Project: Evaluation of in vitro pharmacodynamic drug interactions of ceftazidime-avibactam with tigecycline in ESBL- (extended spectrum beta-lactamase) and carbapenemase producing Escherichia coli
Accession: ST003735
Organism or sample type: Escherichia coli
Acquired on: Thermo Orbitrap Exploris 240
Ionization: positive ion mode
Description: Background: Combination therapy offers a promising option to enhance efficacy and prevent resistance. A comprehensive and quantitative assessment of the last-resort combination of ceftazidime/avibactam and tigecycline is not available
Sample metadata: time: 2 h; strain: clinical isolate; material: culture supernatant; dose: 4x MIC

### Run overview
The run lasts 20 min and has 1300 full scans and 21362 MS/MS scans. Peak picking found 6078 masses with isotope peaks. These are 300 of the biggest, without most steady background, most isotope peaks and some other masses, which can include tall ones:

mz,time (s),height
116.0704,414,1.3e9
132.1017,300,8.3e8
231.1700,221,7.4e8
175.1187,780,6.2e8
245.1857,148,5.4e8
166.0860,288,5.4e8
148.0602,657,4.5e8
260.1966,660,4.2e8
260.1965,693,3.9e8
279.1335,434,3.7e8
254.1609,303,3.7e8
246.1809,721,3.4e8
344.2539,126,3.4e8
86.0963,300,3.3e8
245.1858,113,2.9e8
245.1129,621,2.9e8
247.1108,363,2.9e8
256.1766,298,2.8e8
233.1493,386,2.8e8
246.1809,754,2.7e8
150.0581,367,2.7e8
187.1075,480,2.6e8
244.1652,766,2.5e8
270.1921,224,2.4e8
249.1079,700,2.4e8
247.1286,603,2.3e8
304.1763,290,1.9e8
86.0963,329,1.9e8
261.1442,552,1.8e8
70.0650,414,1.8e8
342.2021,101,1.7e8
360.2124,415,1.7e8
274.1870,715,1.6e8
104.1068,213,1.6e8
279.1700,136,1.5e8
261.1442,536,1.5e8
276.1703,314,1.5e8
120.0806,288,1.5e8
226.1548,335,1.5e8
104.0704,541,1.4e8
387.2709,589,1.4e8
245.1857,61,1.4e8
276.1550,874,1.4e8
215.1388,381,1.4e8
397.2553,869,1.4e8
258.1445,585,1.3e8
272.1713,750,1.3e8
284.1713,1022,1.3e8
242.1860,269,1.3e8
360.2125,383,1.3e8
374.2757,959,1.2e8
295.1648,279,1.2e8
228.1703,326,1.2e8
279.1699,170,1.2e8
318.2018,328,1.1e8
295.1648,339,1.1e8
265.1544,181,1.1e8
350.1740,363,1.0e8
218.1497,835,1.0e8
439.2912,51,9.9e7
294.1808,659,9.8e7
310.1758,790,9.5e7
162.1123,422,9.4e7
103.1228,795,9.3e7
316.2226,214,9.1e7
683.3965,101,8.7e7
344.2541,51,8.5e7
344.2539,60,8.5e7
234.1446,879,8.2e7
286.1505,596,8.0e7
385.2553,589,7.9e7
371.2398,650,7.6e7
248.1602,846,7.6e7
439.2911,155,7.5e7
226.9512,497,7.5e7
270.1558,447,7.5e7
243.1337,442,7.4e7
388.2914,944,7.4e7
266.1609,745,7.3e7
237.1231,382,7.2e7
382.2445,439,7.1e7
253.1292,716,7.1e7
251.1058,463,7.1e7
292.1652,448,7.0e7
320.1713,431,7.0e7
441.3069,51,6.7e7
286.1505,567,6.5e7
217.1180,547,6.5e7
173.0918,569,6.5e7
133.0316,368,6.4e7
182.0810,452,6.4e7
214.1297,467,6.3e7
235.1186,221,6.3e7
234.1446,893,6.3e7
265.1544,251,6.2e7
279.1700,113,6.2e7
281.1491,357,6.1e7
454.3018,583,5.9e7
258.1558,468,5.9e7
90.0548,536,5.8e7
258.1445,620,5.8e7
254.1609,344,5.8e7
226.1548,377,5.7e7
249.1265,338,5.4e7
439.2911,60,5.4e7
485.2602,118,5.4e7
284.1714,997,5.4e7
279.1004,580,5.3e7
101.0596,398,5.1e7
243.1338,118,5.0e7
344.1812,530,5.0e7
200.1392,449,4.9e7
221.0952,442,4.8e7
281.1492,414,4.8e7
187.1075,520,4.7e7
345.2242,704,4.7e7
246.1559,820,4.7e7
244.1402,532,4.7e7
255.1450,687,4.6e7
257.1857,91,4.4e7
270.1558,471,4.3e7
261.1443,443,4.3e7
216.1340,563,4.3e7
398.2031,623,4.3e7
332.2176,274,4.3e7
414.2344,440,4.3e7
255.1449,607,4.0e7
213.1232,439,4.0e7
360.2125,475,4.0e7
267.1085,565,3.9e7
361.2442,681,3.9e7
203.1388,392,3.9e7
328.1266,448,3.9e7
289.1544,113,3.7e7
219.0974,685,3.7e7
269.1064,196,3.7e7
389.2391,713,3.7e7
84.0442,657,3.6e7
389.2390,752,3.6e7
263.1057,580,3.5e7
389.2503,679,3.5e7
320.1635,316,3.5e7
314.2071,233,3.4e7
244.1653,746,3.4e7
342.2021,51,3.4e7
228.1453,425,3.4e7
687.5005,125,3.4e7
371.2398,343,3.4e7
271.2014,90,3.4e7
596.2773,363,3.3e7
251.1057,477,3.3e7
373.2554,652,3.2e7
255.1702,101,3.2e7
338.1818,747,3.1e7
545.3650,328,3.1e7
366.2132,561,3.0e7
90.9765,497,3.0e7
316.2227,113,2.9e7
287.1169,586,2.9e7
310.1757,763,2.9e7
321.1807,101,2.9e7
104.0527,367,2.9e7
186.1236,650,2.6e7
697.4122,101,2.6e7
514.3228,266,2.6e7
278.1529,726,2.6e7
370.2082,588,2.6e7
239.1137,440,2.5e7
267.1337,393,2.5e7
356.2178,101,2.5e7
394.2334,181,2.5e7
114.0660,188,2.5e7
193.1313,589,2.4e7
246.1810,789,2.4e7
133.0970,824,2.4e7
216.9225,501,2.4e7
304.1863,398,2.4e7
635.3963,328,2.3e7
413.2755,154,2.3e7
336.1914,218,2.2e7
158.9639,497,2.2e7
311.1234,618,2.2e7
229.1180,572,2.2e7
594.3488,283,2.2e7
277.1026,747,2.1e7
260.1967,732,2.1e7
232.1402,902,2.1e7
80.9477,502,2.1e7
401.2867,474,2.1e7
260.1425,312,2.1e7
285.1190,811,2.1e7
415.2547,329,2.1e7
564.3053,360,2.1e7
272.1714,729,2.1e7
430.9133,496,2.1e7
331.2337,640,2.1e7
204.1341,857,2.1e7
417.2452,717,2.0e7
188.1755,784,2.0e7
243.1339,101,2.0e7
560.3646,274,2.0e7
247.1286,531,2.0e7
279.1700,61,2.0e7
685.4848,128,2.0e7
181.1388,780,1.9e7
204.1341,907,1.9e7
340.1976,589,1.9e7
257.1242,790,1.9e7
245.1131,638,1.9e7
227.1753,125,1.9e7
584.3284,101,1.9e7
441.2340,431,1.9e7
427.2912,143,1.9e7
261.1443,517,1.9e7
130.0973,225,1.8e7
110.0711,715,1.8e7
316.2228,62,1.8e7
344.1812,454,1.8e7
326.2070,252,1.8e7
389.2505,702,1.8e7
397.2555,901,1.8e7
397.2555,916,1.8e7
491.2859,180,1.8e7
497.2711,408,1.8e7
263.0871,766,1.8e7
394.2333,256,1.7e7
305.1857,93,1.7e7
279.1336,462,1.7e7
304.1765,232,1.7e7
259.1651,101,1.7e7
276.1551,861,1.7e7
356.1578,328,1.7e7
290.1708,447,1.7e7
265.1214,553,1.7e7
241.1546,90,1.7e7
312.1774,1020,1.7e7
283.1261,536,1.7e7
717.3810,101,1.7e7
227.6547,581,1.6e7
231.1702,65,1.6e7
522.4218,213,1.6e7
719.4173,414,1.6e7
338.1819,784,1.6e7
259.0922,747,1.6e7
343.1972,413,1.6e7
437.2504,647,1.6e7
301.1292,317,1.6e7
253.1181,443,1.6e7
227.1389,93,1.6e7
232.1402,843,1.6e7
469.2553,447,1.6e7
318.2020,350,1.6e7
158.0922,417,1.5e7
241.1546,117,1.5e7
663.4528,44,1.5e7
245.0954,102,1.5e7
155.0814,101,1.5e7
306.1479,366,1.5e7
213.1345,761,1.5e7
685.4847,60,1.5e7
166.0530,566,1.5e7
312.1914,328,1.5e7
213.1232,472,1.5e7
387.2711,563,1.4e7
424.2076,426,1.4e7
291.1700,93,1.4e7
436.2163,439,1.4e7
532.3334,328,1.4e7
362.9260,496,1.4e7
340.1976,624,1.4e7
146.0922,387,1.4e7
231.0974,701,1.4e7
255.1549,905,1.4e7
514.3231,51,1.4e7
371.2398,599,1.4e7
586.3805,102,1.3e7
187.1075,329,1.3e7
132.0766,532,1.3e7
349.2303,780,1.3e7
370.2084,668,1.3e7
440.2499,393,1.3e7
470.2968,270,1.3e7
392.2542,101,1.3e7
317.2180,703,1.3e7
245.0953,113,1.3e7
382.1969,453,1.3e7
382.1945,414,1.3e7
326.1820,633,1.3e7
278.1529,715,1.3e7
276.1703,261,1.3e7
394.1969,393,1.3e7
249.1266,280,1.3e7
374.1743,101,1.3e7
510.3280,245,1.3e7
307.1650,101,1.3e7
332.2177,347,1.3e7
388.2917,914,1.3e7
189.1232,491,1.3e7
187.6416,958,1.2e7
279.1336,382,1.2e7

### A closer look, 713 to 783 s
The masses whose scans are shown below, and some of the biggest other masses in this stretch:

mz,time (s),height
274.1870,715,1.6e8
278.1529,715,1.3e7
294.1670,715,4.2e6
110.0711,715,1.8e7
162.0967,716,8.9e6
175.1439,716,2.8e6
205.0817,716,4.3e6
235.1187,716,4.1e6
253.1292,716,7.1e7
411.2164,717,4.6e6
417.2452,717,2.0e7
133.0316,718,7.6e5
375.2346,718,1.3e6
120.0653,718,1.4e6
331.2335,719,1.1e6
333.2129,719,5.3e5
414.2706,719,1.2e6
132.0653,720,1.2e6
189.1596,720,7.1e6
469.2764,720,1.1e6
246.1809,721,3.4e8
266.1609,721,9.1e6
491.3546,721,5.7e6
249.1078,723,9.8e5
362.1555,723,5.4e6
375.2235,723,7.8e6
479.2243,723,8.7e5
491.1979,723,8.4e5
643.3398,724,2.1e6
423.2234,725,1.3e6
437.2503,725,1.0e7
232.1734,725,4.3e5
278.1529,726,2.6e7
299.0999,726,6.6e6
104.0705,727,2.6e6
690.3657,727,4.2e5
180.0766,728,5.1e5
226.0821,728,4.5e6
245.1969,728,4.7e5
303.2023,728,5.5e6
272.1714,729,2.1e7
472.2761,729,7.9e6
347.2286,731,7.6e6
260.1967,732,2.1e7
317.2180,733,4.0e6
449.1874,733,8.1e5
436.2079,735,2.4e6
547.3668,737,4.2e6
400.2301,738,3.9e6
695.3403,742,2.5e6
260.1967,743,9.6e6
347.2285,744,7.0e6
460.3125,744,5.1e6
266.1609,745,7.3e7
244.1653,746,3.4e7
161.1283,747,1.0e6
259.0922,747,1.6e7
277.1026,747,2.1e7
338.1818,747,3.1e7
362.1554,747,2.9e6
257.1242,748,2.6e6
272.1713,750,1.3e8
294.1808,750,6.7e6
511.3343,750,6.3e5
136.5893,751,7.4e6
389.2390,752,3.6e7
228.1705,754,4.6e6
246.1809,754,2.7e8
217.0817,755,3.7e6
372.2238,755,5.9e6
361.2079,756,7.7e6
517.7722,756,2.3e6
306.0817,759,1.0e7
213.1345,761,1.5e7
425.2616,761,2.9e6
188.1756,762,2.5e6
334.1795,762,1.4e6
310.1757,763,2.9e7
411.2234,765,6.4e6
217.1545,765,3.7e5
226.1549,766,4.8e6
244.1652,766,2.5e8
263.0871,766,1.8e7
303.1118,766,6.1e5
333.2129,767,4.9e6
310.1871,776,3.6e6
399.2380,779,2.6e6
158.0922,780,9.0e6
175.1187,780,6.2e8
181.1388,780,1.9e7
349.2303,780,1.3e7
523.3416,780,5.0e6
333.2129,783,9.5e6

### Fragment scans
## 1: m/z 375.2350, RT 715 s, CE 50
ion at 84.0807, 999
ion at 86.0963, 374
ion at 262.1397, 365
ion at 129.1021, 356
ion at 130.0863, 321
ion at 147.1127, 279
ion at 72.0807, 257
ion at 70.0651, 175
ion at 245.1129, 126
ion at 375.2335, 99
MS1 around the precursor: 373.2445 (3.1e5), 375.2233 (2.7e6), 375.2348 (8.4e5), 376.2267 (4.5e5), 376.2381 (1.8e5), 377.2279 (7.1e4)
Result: C15H31N6O5+; most likely C15H30N6O5 as [M+H]+. No structure assigned. (p = 0.89) The spectrum may be mixed.
Fragment ions: 70.0651 C4H8N+ | 72.0807 C4H10N+ | 84.0807 C5H10N+ | 86.0963 C5H12N+ | 129.1021 C6H13N2O+ | 130.0863 C6H12NO2+ | 147.1127 C6H15N2O2+ | 245.1129 C10H17N2O5+ | 262.1397 C10H20N3O5+ | 375.2335 C15H31N6O5+ (precursor)

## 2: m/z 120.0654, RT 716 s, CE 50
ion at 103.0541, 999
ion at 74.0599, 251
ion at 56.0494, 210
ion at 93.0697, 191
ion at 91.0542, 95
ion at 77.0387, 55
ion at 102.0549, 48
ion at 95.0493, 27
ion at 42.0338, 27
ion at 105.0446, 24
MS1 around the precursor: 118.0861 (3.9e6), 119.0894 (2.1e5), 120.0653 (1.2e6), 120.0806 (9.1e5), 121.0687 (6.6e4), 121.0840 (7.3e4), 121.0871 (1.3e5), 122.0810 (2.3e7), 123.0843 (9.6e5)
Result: Ion formula C4H10NO3+; adduct and structure open.

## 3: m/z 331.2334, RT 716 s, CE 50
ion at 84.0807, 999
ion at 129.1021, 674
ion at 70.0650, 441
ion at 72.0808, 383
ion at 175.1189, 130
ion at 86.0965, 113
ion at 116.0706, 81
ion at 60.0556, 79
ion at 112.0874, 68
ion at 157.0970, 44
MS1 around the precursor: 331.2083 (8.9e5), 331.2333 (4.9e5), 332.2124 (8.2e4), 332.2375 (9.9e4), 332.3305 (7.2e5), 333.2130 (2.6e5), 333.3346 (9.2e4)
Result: C15H31N4O4+; most likely C15H30N4O4 as [M+H]+. No structure assigned. (p = 0.95) The spectrum may be mixed.
Structure candidates for C15H30N4O4 [M+H]+, most likely first: 18% Lys-Ile-Ala, CCC(C)C(NC(=O)C(N)CCCCN)C(=O)NC(C)C(=O)O | 4% Lys-Leu-Ala, CC(C)CC(NC(=O)C(N)CCCCN)C(=O)NC(C)C(=O)O | 78% not listed
Fragment ions: 70.0650 C4H8N+ | 72.0808 C4H10N+ | 84.0807 C5H10N+ | 86.0965 C5H12N+ | 112.0874 C5H10N3+ | 116.0706 C5H10NO2+ | 129.1021 C6H13N2O+ | 157.0970 C7H13N2O2+ | 175.1189 C6H15N4O2+

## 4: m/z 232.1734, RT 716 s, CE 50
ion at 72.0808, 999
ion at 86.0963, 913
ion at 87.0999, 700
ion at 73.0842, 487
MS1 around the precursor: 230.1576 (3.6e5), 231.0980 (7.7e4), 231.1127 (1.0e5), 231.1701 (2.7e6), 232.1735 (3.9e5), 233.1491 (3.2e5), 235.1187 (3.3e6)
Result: [M+H]+ of C11H22N2O3; a weak lead is ValylIsoleucine, CCC(C)C(NC(=O)C(N)C(C)C)C(=O)O or something close to it. The selected precursor is its M+1 isotope peak. (p = 0.51)

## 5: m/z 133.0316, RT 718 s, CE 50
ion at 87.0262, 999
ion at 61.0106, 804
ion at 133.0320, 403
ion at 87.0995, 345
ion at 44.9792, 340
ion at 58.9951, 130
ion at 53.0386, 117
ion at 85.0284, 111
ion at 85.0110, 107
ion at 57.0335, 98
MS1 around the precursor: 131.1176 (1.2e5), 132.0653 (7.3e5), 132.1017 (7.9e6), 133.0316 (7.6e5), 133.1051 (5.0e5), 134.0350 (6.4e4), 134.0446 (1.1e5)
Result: C5H9O2S+; most likely C5H8O2S as [M+H]+. No structure assigned. (p = 0.73).
Structure candidates for C5H8O2S [M+H]+, most likely first: 19% 3-methylsulfanyloxolan-2-one, CSC1CCOC1=O | 81% not listed
Fragment ions: 44.9792 CHS+ (loss of C4H8O2) | 53.0386 C4H5+ (loss of CH4O2S) | 57.0335 C3H5O+ (loss of C2H4OS) | 58.9951 C2H3S+ (loss of C3H6O2) | 61.0106 C2H5S+ (loss of C3H4O2) | 85.0110 C4H5S+ (loss of CH4O2) | 85.0284 C4H5O2+ (loss of CH4S) | 87.0262 C4H7S+ (loss of CH2O2) | 133.0320 C5H9O2S+ (precursor)

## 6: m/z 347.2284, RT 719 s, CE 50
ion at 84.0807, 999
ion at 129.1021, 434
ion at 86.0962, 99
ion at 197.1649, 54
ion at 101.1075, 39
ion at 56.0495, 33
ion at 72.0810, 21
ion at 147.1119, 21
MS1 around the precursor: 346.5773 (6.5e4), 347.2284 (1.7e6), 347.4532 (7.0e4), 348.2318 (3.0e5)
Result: [M+H]+ of C15H30N4O5; a weak lead is Lys-Leu-Ser, CC(C)CC(NC(=O)C(N)CCCCN)C(=O)NC(CO)C(=O)O or something close to it. (p = 0.51).
Structure candidates for C15H30N4O5 [M+H]+, most likely first: 21% Lys-Leu-Ser, CC(C)CC(NC(=O)C(N)CCCCN)C(=O)NC(CO)C(=O)O | 5% Lys-Ile-Ser, CCC(C)C(NC(=O)C(N)CCCCN)C(=O)NC(CO)C(=O)O | 74% not listed
Fragment ions: 84.0807 C5H10N+ | 86.0962 C5H12N+ | 129.1021 C6H13N2O+ | 197.1649 C11H21N2O+

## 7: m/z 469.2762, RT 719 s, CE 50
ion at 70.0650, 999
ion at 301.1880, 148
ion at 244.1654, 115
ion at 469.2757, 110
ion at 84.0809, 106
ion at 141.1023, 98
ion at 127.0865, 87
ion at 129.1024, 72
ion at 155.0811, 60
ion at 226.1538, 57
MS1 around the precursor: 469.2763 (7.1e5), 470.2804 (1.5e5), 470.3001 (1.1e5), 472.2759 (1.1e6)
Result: C21H37N6O6+; most likely C21H36N6O6 as [M+H]+. No structure assigned. (p = 1.00).
Structure candidates for C21H36N6O6 [M+H]+, most likely first: 22% CC(NC(=O)C1CCCN1)C(=O)NCC(=O)N1CCCC1C(=O)NC(CCCCN)C(=O)O (in silico) | 78% not listed
Fragment ions: 70.0650 C4H8N+ | 84.0809 C5H10N+ | 127.0865 C6H11N2O+ | 129.1024 C6H13N2O+ | 141.1023 C7H13N2O+ | 155.0811 C7H11N2O2+ | 244.1654 C11H22N3O3+ | 469.2757 C21H37N6O6+ (precursor)

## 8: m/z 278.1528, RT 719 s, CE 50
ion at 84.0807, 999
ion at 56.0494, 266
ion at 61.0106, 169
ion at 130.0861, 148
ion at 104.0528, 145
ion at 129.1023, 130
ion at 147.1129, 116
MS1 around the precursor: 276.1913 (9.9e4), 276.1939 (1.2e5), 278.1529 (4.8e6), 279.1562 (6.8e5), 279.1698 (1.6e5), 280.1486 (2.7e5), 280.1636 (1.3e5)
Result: [M+H]+ of C11H23N3O3S; a weak lead is methionyllysine, CSCCC(N)C(=O)NC(CCCCN)C(=O)O or something close to it. (p = 0.66). Class: Carboxylic acids and derivatives.
Fragment ions: 56.0494 C3H6N+ | 61.0106 C2H5S+ | 84.0807 C5H10N+ | 104.0528 C4H10NS+ | 129.1023 C6H13N2O+ | 130.0861 C6H12NO2+ | 147.1129 C6H15N2O2+

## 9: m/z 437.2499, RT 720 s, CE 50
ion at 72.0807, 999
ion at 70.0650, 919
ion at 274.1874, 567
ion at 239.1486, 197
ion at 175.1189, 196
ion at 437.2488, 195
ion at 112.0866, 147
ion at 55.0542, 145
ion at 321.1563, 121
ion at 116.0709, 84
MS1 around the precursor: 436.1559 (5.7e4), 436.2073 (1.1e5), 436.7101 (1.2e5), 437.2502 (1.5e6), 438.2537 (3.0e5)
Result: [M+H]+ of C20H32N6O5; a weak lead is Val-Arg-Tyr, CC(C)C(N)C(=O)NC(CCCN=C(N)N)C(=O)NC(Cc1ccc(O)cc1)C(=O)O or something close to it. (p = 0.52). Class: Polypeptides.
Structure candidates for C20H32N6O5 [M+H]+, most likely first: 29% Val-Arg-Tyr, CC(C)C(N)C(=O)NC(CCCN=C(N)N)C(=O)NC(Cc1ccc(O)cc1)C(=O)O | 71% not listed
Fragment ions: 55.0542 C4H7+ | 70.0650 C4H8N+ | 72.0807 C4H10N+ | 112.0866 C5H10N3+ | 116.0709 C5H10NO2+ | 175.1189 C6H15N4O2+ | 274.1874 C11H24N5O3+ | 321.1563 C15H21N4O4+ | 437.2488 C20H33N6O5+ (precursor)

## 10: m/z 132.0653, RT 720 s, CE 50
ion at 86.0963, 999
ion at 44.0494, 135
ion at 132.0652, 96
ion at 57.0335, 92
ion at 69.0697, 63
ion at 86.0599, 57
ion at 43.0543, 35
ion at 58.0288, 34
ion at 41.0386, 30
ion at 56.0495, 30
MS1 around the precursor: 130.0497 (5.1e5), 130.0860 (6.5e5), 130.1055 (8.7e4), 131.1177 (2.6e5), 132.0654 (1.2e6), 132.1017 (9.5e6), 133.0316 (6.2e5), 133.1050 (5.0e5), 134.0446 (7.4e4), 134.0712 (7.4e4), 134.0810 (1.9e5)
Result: Ion formula C5H10NO3+; adduct and structure open. Some main peaks are unassigned, so the spectrum may be mixed. The spectrum may be mixed.

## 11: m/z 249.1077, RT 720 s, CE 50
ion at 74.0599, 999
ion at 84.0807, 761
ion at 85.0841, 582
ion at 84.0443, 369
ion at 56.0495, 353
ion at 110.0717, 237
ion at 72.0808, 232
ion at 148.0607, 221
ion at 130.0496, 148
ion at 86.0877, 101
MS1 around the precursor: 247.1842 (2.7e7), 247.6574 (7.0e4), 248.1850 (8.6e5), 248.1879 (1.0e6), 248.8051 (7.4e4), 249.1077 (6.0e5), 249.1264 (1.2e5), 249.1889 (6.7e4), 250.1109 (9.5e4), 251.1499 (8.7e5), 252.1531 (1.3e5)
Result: [M+H]+ of C9H16N2O6; a weak lead is Thr-Glu, CC(O)C(N)C(=O)NC(CCC(=O)O)C(=O)O or something close to it. (p = 0.52).
Fragment ions: 56.0495 C3H6N+ | 72.0808 C4H10N+ | 74.0599 C3H8NO+ | 84.0443 C4H6NO+ | 84.0807 C5H10N+ | 130.0496 C5H8NO3+ | 148.0607 C5H10NO4+

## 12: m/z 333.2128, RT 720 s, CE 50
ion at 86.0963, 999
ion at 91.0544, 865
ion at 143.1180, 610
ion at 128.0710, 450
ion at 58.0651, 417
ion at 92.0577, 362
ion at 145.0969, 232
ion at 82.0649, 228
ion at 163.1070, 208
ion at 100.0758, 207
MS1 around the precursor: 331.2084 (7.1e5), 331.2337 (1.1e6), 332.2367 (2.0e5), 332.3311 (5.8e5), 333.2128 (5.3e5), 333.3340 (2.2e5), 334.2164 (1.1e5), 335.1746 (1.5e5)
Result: Ion formula probably C14H29N4O5+. (p = 0.53).
Fragment ions: 58.0651 C3H8N+ | 82.0649 C5H8N+ | 86.0963 C5H12N+ | 91.0544 C7H7+ | 100.0758 C5H10NO+ | 128.0710 C6H10NO2+ | 143.1180 C7H15N2O+ | 145.0969 C6H13N2O2+ | 163.1070 C6H15N2O3+

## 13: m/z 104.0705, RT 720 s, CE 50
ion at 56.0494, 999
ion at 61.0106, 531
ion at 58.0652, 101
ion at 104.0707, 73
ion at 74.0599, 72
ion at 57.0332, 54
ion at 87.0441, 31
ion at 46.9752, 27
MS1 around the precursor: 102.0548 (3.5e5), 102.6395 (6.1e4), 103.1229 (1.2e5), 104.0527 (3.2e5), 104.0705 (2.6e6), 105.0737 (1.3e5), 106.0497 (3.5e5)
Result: C4H10NO2+; most likely C4H9NO2 as [M+H]+. No structure assigned. (p = 0.86).
Structure candidates for C4H9NO2 [M+H]+, most likely first: 11% (3-aminooxetan-3-yl)methanol, NC1(CO)COC1 | 89% not listed
Fragment ions: 56.0494 C3H6N+ (loss of CH4O2) | 57.0332 C3H5O+ (loss of CH5NO) | 58.0652 C3H8N+ (loss of CH2O2) | 74.0599 C3H8NO+ (loss of CH2O) | 104.0707 C4H10NO2+ (precursor)

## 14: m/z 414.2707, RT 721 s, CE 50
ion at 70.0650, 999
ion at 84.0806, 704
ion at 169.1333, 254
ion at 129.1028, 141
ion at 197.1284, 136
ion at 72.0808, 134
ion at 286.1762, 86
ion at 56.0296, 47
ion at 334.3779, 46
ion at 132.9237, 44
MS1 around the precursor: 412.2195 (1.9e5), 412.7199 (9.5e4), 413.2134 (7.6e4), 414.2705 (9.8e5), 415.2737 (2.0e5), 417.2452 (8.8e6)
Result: C19H36N5O5+; most likely C19H35N5O5 as [M+H]+. No structure assigned. (p = 1.00). Class: Polypeptides.
Structure candidates for C19H35N5O5 [M+H]+, most likely first: 20% CC(NC(=O)C(NC(=O)C1CCCN1C(=O)C(N)CCCCN)C(C)C)C(=O)O (in silico) | 80% not listed
Fragment ions: 70.0650 C4H8N+ | 72.0808 C4H10N+ | 84.0806 C5H10N+ | 129.1028 C6H13N2O+ | 169.1333 C9H17N2O+ | 197.1284 C10H17N2O2+ | 286.1762 C13H24N3O4+

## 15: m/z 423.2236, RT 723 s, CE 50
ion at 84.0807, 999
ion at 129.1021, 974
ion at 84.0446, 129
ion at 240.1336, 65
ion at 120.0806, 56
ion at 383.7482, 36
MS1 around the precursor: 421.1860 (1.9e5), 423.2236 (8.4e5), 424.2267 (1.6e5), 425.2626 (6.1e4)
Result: C20H31N4O6+; most likely C20H30N4O6 as [M+H]+. No structure assigned. (p = 1.00).
Structure candidates for C20H30N4O6 [M+H]+, most likely first: 45% Glu-Lys-Phe, NCCCCC(NC(=O)C(N)CCC(=O)O)C(=O)NC(Cc1ccccc1)C(=O)O | 4% Lys-Glu-Phe, NCCCCC(N)C(=O)NC(CCC(=O)O)C(=O)NC(Cc1ccccc1)C(=O)O | 51% not listed
Fragment ions: 84.0446 C4H6NO+ | 84.0807 C5H10N+ | 120.0806 C8H10N+ | 129.1021 C6H13N2O+ | 240.1336 C11H18N3O3+

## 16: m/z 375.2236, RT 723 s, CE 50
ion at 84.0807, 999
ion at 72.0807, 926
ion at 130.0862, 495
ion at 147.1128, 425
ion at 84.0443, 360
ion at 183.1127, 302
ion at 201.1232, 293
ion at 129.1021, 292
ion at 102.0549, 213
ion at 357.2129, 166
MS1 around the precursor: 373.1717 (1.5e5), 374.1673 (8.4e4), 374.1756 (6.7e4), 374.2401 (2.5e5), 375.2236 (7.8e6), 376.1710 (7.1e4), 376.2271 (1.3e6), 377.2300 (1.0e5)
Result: C16H31N4O6+; most likely C16H30N4O6 as [M+H]+. No structure assigned. (p = 1.00). Class: Polypeptides.
Structure candidates for C16H30N4O6 [M+H]+, most likely first: 54% glutamylvalyllysine, CC(C)C(NC(=O)C(N)CCC(=O)O)C(=O)NC(CCCCN)C(=O)O | 46% not listed
Fragment ions: 72.0807 C4H10N+ | 84.0443 C4H6NO+ | 84.0807 C5H10N+ | 102.0549 C4H8NO2+ | 129.1021 C6H13N2O+ | 130.0862 C6H12NO2+ | 147.1128 C6H15N2O2+ | 183.1127 C9H15N2O2+ | 201.1232 C9H17N2O3+ | 357.2129 C16H29N4O5+ (loss of H2O)

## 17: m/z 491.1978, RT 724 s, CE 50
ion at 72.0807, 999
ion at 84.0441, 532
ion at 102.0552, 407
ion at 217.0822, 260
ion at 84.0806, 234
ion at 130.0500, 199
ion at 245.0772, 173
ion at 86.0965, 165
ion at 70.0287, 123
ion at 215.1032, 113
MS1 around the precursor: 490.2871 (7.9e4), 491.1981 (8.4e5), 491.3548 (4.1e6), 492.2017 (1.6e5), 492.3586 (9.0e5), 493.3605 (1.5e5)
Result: C19H31N4O11+; most likely C19H30N4O11 as [M+H]+. No structure assigned. (p = 0.98).
Structure candidates for C19H30N4O11 [M+H]+, most likely first: 6% CC(C)C(N)C(=O)NC(CC(=O)O)C(=O)NC(CCC(=O)O)C(=O)NC(CCC(=O)O)C(=O)O (in silico) | 4% CC(C)C(N)C(=O)NC(CCC(=O)O)C(=O)NC(CC(=O)O)C(=O)NC(CCC(=O)O)C(=O)O (in silico) | 90% not listed
Fragment ions: 70.0287 C3H4NO+ | 72.0807 C4H10N+ | 84.0441 C4H6NO+ | 84.0806 C5H10N+ | 86.0965 C5H12N+ | 102.0552 C4H8NO2+ | 130.0500 C5H8NO3+ | 215.1032 C9H15N2O4+ | 217.0822 C8H13N2O5+ | 245.0772 C9H13N2O6+

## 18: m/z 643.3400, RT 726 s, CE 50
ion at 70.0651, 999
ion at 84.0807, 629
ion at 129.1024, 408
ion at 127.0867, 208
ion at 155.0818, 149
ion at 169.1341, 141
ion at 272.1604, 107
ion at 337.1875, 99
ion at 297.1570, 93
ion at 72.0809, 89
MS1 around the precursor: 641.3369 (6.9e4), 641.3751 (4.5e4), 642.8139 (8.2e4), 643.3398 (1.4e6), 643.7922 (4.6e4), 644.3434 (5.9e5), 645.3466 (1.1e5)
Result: Ion formula C27H47N8O10+; adduct and structure open. (p = 0.96). Class: Polypeptides.
Fragment ions: 70.0651 C4H8N+ | 72.0809 C4H10N+ | 84.0807 C5H10N+ | 127.0867 C6H11N2O+ | 129.1024 C6H13N2O+ | 155.0818 C7H11N2O2+ | 169.1341 C9H17N2O+ | 272.1604 C12H22N3O4+ | 297.1570 C14H17N8+

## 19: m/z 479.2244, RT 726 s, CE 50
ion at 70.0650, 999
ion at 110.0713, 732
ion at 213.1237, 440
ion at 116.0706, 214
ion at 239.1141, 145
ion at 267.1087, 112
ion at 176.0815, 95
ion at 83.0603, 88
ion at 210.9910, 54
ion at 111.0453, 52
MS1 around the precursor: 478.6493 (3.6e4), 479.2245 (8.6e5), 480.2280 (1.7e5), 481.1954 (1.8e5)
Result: C21H31N6O7+; most likely C21H30N6O7 as [M+H]+. No structure assigned. (p = 0.99). Class: Polypeptides.
Fragment ions: 70.0650 C4H8N+ | 83.0603 C4H7N2+ | 110.0713 C5H8N3+ | 116.0706 C5H10NO2+ | 176.0815 C9H10N3O+ | 213.1237 C10H17N2O3+ | 239.1141 C10H15N4O3+ | 267.1087 C11H15N4O4+

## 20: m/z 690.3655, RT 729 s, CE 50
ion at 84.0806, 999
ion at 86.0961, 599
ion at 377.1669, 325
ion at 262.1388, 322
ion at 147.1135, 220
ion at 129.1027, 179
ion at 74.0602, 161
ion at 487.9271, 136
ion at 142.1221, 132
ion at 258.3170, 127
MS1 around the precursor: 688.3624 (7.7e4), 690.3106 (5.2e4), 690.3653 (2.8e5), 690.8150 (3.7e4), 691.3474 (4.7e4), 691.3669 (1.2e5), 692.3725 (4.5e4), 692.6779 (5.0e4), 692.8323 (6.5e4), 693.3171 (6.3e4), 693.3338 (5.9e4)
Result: C29H52N7O12+; most likely C29H51N7O12 as [M+H]+. No structure assigned. (p = 0.95).
Fragment ions: 74.0602 C3H8NO+ | 84.0806 C5H10N+ | 86.0961 C5H12N+ | 129.1027 C6H13N2O+ | 142.1221 C8H16NO+ | 147.1135 C6H15N2O2+ | 262.1388 C10H20N3O5+ | 377.1669 C14H25N4O8+

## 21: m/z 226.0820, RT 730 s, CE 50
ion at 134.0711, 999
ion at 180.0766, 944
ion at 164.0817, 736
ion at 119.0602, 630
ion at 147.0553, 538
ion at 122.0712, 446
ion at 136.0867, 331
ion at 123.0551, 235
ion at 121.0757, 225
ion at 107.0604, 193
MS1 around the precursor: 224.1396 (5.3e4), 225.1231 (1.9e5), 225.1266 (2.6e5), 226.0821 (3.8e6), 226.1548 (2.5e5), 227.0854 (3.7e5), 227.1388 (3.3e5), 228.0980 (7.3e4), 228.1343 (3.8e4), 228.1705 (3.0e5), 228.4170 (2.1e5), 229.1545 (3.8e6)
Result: C9H12N3O4+; most likely C9H11N3O4 as [M+H]+. No structure assigned. (p = 0.95). Class: Carboxylic acids and derivatives.
Structure candidates for C9H11N3O4 [M+H]+, most likely first: 9% 3-[(3S)-3-amino-3-carboxypropyl]pyrazine-2-carboxylic acid, NC(CCc1nccnc1C(=O)O)C(=O)O | 3% 2-[5-(2-aminoethyl)-1H-imidazol-2-yl]but-2-enedioic acid, NCCc1cnc(C(=CC(=O)O)C(=O)O)[nH]1 | 88% not listed
Fragment ions: 107.0604 C6H7N2+ | 119.0602 C7H7N2+ | 121.0757 C7H9N2+ | 122.0712 C6H8N3+ | 123.0551 C6H7N2O+ | 134.0711 C7H8N3+ (loss of C2H4O4) | 136.0867 C7H10N3+ (loss of C2H2O4) | 147.0553 C8H7N2O+ (loss of CH5NO3) | 164.0817 C8H10N3O+ (loss of CH2O3) | 180.0766 C8H10N3O2+ (loss of CH2O2)

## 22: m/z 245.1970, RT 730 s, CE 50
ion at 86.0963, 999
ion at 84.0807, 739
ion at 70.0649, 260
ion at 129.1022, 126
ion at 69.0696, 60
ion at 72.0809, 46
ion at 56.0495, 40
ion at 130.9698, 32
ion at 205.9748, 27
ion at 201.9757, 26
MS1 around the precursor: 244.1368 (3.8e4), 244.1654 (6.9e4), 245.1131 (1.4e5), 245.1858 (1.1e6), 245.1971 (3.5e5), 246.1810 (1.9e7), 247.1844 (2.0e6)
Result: Ion formula C11H25N4O2+; adduct and structure open. (p = 0.98). Class: Carboxylic acids and derivatives.
Fragment ions: 56.0495 C3H6N+ | 69.0696 C5H9+ | 70.0649 C4H8N+ | 72.0809 C4H10N+ | 84.0807 C5H10N+ | 86.0963 C5H12N+ | 129.1022 C6H13N2O+

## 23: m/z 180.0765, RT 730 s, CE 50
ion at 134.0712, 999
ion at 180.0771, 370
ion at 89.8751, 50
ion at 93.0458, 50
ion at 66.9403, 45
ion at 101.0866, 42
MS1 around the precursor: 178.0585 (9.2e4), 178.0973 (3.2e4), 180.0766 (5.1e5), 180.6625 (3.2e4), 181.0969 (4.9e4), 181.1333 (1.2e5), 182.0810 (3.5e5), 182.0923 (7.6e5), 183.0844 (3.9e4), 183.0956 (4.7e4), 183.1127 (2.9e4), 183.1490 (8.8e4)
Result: Comes out with scan 21, whose fragments include this mass, so it may be a piece broken off in the ion source. Without that clue: C8H10N3O2+; most likely C8H9N3O2 as [M+H]+. No structure assigned. (p = 0.91).
Structure candidates for C8H9N3O2 [M+H]+, most likely first: 7% 5,6,7,8-tetrahydropyrido[3,4-b]pyrazine-7-carboxylic acid, O=C(O)C1Cc2nccnc2CN1 | 4% 5-amino-5-hydroxy-7-methyl-3H-benzimidazol-4-one, CC1=CC(N)(O)C(=O)c2[nH]cnc21 | 89% not listed
Fragment ions: 134.0712 C7H8N3+ (loss of CH2O2) | 180.0771 C8H10N3O2+ (precursor)

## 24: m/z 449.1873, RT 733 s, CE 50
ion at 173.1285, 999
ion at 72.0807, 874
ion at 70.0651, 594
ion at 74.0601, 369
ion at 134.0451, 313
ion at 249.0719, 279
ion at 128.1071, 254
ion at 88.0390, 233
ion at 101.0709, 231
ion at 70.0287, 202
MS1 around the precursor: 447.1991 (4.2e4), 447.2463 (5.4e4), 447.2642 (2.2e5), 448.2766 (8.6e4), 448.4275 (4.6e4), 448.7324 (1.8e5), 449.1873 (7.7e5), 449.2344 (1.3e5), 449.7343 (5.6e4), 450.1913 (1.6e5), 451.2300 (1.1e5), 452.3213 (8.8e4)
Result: C17H29N4O10+; most likely C17H28N4O10 as [M+H]+. No structure assigned. (p = 1.00). Class: Polypeptides.
Structure candidates for C17H28N4O10 [M+H]+, most likely first: 9% CC(C)C(NC(=O)C(N)C(C)O)C(=O)NC(CC(=O)O)C(=O)NC(CC(=O)O)C(=O)O (in silico) | 4% CC(C)C(NC(=O)C(N)C(C)O)C(=O)NC(CC(=O)NC(CC(=O)O)C(=O)O)C(=O)O (in silico) | 87% not listed
Fragment ions: 70.0287 C3H4NO+ | 70.0651 C4H8N+ | 72.0807 C4H10N+ | 74.0601 C3H8NO+ | 88.0390 C3H6NO2+ | 101.0709 C4H9N2O+ | 128.1071 C7H14NO+ | 134.0451 C4H8NO4+ | 173.1285 C8H17N2O2+ | 249.0719 C8H13N2O7+

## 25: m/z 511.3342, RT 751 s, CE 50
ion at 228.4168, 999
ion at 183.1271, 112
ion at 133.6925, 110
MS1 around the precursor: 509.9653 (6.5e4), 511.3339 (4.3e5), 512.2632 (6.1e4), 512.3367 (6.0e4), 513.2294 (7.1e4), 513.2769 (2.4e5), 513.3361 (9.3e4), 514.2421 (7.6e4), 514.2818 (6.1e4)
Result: Ion formula C23H43N8O5+; adduct and structure open. Another ion of the same compound would help confirm this. Some main peaks are unassigned, so the spectrum may be mixed.

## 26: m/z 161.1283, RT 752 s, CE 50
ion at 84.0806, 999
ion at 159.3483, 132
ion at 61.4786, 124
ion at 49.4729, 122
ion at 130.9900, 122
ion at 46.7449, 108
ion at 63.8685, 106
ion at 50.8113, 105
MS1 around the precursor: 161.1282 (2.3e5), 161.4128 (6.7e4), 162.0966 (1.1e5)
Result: Ion formula C7H17N2O2+; adduct and structure open. (p = 0.98). Class: Carboxylic acids and derivatives. A better scan would help confirm this.
Fragment ions: 84.0806 C5H10N+ (loss of C2H7NO2)

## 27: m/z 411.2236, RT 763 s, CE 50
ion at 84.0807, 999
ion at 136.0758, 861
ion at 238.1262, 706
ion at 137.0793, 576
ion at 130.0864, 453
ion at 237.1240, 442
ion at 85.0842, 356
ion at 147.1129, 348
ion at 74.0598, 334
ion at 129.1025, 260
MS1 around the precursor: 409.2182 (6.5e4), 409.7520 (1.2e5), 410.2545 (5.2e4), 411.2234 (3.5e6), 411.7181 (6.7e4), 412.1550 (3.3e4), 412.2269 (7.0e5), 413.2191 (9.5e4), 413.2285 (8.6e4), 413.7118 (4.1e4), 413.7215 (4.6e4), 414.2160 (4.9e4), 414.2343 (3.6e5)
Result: [M+H]+ of C19H30N4O6; a weak lead is Thr-Tyr-Lys, CC(O)C(N)C(=O)NC(Cc1ccc(O)cc1)C(=O)NC(CCCCN)C(=O)O or something close to it. (p = 0.65).
Fragment ions: 74.0598 C3H8NO+ | 84.0807 C5H10N+ | 129.1025 C6H13N2O+ | 130.0864 C6H12NO2+ | 136.0758 C8H10NO+ | 147.1129 C6H15N2O2+ | 237.1240 C12H17N2O3+

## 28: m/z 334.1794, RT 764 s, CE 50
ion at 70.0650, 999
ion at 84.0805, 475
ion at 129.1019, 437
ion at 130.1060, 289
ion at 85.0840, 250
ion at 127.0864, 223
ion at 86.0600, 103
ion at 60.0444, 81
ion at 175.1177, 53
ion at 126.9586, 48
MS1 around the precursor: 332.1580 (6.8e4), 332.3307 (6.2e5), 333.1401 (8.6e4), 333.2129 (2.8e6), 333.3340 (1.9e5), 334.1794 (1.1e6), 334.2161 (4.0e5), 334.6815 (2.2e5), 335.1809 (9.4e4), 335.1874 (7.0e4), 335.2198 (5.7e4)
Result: Ranked ion formulas (unconfirmed): C14H28N3O4S+ 0.50. Fragments with one fitting formula: 129.1019 C6H13N2O+, 127.0864 C6H11N2O+, 86.0600 C4H8NO+, 84.0805 C5H10N+, 70.0650 C4H8N+, 60.0444 C2H6NO+. Often a marker: 84.0805 (lysine or pipecolate immonium), 70.0650 (proline immonium); isomers are possible.

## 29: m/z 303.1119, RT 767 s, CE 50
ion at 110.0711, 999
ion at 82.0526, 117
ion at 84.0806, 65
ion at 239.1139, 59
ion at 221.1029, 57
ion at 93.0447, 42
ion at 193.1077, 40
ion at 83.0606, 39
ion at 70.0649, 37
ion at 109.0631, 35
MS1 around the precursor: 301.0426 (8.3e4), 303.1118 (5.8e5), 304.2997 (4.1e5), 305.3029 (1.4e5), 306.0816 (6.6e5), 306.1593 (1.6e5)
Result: C11H19N4O4S+; most likely C11H18N4O4S as [M+H]+. No structure assigned. (p = 0.97).
Structure candidates for C11H18N4O4S [M+H]+, most likely first: 25% CS(=O)CCC(NC(=O)C(N)Cc1cnc[nH]1)C(=O)O | 75% not listed
Fragment ions: 84.0806 C5H10N+ | 93.0447 C5H5N2+ | 110.0711 C5H8N3+ | 221.1029 C10H13N4O2+ | 239.1139 C10H15N4O3+ (loss of CH4OS)

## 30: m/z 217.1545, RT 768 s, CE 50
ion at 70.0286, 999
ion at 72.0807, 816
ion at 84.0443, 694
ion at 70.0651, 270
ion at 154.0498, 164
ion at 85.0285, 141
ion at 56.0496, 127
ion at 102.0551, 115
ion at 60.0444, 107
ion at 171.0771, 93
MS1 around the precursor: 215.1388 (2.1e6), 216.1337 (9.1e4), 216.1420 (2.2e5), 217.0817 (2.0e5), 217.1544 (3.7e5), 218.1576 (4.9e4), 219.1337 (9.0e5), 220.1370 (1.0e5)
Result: C10H21N2O3+; most likely C10H20N2O3 as [M+H]+. No structure assigned. (p = 0.91). Class: Carboxylic acids and derivatives.
Fragment ions: 56.0496 C3H6N+ | 60.0444 C2H6NO+ | 70.0286 C3H4NO+ | 70.0651 C4H8N+ | 72.0807 C4H10N+ | 84.0443 C4H6NO+ | 85.0285 C4H5O2+ | 102.0551 C4H8NO2+

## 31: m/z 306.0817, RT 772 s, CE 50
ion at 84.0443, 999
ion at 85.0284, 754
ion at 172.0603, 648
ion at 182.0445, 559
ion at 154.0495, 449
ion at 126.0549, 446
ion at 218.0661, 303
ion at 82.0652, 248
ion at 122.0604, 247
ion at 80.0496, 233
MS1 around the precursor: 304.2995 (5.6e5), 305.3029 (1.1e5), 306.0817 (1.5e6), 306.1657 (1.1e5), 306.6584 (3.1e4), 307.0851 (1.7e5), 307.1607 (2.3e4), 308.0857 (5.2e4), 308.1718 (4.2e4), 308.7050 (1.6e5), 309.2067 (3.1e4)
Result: C11H16NO9+; most likely C11H15NO9 as [M+H]+. No structure assigned. (p = 0.99). Class: Carboxylic acids and derivatives.
Fragment ions: 80.0496 C5H6N+ | 82.0652 C5H8N+ | 84.0443 C4H6NO+ | 85.0284 C4H5O2+ | 122.0604 C7H8NO+ | 126.0549 C6H8NO2+ | 154.0495 C7H8NO3+ | 172.0603 C7H10NO4+ | 182.0445 C8H8NO4+ | 218.0661 C8H12NO6+ (loss of C3H4O3)

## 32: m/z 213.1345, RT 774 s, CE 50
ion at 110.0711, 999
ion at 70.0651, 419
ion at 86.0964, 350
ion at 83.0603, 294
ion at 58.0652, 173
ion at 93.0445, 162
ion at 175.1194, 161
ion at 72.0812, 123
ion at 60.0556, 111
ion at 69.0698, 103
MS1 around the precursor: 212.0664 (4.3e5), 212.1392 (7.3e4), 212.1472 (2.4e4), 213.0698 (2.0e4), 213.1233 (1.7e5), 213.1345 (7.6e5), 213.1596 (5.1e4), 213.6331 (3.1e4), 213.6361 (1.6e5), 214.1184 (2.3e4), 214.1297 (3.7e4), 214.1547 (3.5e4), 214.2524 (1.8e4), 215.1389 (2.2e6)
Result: C9H17N4O2+; most likely C9H16N4O2 as [M+H]+. No structure assigned. (p = 0.92). Class: Carboxylic acids and derivatives.
Structure candidates for C9H16N4O2 [M+H]+, most likely first: 13% 3-aminopropyl (2S)-2-amino-3-(1H-imidazol-5-yl)propanoate, NCCCOC(=O)C(N)Cc1cnc[nH]1 | 6% NC(Cc1cnc[nH]1)C(=O)NCCCO (in silico) | 81% not listed
Fragment ions: 58.0652 C3H8N+ | 69.0698 C5H9+ | 70.0651 C4H8N+ | 72.0812 C4H10N+ | 83.0603 C4H7N2+ | 86.0964 C5H12N+ | 93.0445 C5H5N2+ | 110.0711 C5H8N3+ | 175.1194 C6H15N4O2+ (loss of C3H2)

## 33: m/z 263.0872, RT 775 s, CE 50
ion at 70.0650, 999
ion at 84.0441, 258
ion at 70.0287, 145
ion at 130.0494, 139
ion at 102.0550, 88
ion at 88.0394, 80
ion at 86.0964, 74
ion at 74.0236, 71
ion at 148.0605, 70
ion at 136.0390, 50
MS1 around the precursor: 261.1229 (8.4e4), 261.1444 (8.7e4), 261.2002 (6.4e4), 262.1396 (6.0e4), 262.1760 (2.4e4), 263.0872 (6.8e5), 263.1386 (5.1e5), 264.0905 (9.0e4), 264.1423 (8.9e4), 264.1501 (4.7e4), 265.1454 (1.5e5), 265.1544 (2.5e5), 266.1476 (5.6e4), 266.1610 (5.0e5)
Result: Ion formula probably C9H15N2O7+. (p = 0.86).
Fragment ions: 70.0287 C3H4NO+ | 70.0650 C4H8N+ | 74.0236 C2H4NO2+ | 84.0441 C4H6NO+ | 86.0964 C5H12N+ | 88.0394 C3H6NO2+ | 102.0550 C4H8NO2+ | 130.0494 C5H8NO3+ | 136.0390 C7H6NO2+ | 148.0605 C5H10NO4+

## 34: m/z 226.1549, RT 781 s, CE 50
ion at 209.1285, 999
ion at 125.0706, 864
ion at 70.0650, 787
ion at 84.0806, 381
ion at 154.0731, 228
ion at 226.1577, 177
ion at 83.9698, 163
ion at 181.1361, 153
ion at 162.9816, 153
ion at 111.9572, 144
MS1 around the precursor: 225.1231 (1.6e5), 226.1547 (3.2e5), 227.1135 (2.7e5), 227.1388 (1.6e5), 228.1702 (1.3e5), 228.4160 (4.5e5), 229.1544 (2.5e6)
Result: C11H20N3O2+; most likely C11H19N3O2 as [M+H]+. No structure assigned. (p = 0.81). Class: Carboxylic acids and derivatives.
Fragment ions: 70.0650 C4H8N+ | 84.0806 C5H10N+ | 125.0706 C6H9N2O+ | 154.0731 C7H10N2O2+• | 209.1285 C11H17N2O2+ (loss of NH3)

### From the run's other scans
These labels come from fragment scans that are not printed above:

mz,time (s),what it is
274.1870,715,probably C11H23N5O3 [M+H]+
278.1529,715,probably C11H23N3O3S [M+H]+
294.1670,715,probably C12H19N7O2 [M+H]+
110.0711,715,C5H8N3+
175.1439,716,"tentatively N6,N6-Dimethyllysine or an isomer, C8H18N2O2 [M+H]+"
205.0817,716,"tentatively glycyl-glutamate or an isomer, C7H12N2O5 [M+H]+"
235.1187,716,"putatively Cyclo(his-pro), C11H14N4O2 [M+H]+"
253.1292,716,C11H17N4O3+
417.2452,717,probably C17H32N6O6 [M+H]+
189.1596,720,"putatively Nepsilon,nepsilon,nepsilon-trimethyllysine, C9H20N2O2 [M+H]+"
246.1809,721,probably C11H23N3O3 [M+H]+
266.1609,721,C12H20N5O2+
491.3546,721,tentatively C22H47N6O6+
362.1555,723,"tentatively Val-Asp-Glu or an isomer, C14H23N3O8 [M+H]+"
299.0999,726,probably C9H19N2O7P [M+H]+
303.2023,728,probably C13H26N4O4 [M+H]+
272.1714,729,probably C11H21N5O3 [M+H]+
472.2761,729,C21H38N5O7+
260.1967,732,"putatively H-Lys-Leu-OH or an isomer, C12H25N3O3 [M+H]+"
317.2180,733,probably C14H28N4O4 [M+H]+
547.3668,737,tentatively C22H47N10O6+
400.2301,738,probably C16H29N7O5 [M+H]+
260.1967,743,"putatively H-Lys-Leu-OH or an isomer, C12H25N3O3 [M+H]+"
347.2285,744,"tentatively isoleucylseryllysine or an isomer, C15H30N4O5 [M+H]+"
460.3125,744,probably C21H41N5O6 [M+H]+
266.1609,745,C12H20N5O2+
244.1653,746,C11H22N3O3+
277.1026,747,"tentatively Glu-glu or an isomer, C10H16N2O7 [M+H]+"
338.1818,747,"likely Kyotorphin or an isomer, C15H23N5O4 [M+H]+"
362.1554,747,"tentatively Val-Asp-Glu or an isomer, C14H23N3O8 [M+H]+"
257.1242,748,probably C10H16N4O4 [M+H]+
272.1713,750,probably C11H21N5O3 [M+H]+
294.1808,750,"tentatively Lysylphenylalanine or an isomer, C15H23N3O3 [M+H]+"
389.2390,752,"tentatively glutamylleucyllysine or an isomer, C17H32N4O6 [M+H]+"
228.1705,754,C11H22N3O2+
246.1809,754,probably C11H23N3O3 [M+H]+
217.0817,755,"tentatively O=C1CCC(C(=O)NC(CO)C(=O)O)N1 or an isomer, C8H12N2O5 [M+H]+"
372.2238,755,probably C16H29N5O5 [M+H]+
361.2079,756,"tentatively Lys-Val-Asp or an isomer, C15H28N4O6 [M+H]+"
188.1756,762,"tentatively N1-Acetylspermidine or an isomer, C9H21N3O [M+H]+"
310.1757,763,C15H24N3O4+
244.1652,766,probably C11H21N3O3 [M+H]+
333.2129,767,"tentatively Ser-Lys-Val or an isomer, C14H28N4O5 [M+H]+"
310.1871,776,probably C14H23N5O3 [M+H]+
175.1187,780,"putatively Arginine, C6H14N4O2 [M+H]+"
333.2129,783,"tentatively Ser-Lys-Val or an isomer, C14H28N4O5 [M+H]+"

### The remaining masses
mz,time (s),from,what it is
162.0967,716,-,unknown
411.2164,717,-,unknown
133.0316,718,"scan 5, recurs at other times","probably C5H8O2S [M+H]+ (perhaps background, or a peak's tail)"
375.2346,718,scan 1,probably C15H30N6O5 [M+H]+ (the spectrum may be mixed)
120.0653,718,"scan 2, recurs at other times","probably C4H10NO3+ (perhaps background, or a peak's tail)"
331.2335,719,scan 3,probably C15H30N4O4 [M+H]+ (the spectrum may be mixed)
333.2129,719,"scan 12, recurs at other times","tentatively C14H29N4O5+ (perhaps background, or a peak's tail)"
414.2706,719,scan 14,probably C19H35N5O5 [M+H]+
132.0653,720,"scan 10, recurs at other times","probably C5H10NO3+ (the spectrum may be mixed) (perhaps background, or a peak's tail)"
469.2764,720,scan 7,probably C21H36N6O6 [M+H]+
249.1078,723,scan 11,"tentatively Thr-Glu or an isomer, C9H16N2O6 [M+H]+"
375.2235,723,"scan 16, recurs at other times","probably C16H30N4O6 [M+H]+ (perhaps background, or a peak's tail)"
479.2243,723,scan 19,probably C21H30N6O7 [M+H]+
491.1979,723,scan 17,probably C19H30N4O11 [M+H]+
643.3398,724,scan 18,C27H47N8O10+
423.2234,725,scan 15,probably C20H30N4O6 [M+H]+
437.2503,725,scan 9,"tentatively Val-Arg-Tyr or an isomer, C20H32N6O5 [M+H]+"
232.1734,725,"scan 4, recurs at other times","perhaps an isotope peak of C11H23N2O3+ (perhaps background, or a peak's tail)"
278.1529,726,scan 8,"tentatively methionyllysine or an isomer, C11H23N3O3S [M+H]+"
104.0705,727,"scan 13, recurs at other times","probably C4H9NO2 [M+H]+ (perhaps background, or a peak's tail)"
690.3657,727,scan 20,probably C29H51N7O12 [M+H]+
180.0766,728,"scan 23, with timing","C8H10N3O2+, probably an in-source fragment of the molecule that gives 226.0821 (C9H11N3O4)"
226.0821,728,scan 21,probably C9H11N3O4 [M+H]+
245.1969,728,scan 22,C11H25N4O2+
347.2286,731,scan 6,"tentatively Lys-Leu-Ser or an isomer, C15H30N4O5 [M+H]+"
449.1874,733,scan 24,probably C17H28N4O10 [M+H]+
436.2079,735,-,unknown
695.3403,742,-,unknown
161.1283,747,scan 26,probably C7H17N2O2+
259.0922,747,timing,probably [M+H-H2O]+ of the molecule that gives 277.1026 (tentatively Glu-glu or an isomer)
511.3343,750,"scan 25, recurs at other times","probably C23H43N8O5+ (the spectrum may be mixed) (perhaps background, or a peak's tail)"
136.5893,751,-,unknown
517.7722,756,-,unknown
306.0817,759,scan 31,probably C11H15NO9 [M+H]+
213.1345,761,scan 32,probably C9H16N4O2 [M+H]+
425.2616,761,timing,probably [2M+H]+ of the molecule that gives 213.1345 (C9H16N4O2)
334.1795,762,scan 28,unknown
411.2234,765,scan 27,"tentatively Thr-Tyr-Lys or an isomer, C19H30N4O6 [M+H]+"
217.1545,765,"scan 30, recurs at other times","probably C10H20N2O3 [M+H]+ (perhaps background, or a peak's tail)"
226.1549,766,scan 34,probably C11H19N3O2 [M+H]+
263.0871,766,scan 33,tentatively C9H15N2O7+
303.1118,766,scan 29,probably C11H18N4O4S [M+H]+
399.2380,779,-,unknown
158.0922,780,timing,probably [M+H-NH3]+ of the molecule that gives 175.1187 (putatively Arginine)
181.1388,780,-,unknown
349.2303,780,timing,probably [2M+H]+ of the molecule that gives 175.1187 (putatively Arginine)
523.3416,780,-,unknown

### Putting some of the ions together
- At 728 s, 2 masses probably come from one molecule, C9H11N3O4: 226.0821 [M+H]+ and 180.0766 fragment.
- At 747 s, 2 masses probably come from one molecule, tentatively Glu-glu or an isomer (C10H16N2O7): 277.1026 [M+H]+ and 259.0922 [M+H-H2O]+.
- At 761 s, 2 masses probably come from one molecule, C9H16N4O2: 213.1345 [M+H]+ and 425.2616 [2M+H]+.
- At 780 s, 3 masses probably come from one molecule, putatively Arginine (C6H14N4O2): 175.1187 [M+H]+, 349.2303 [2M+H]+ and 158.0922 [M+H-NH3]+.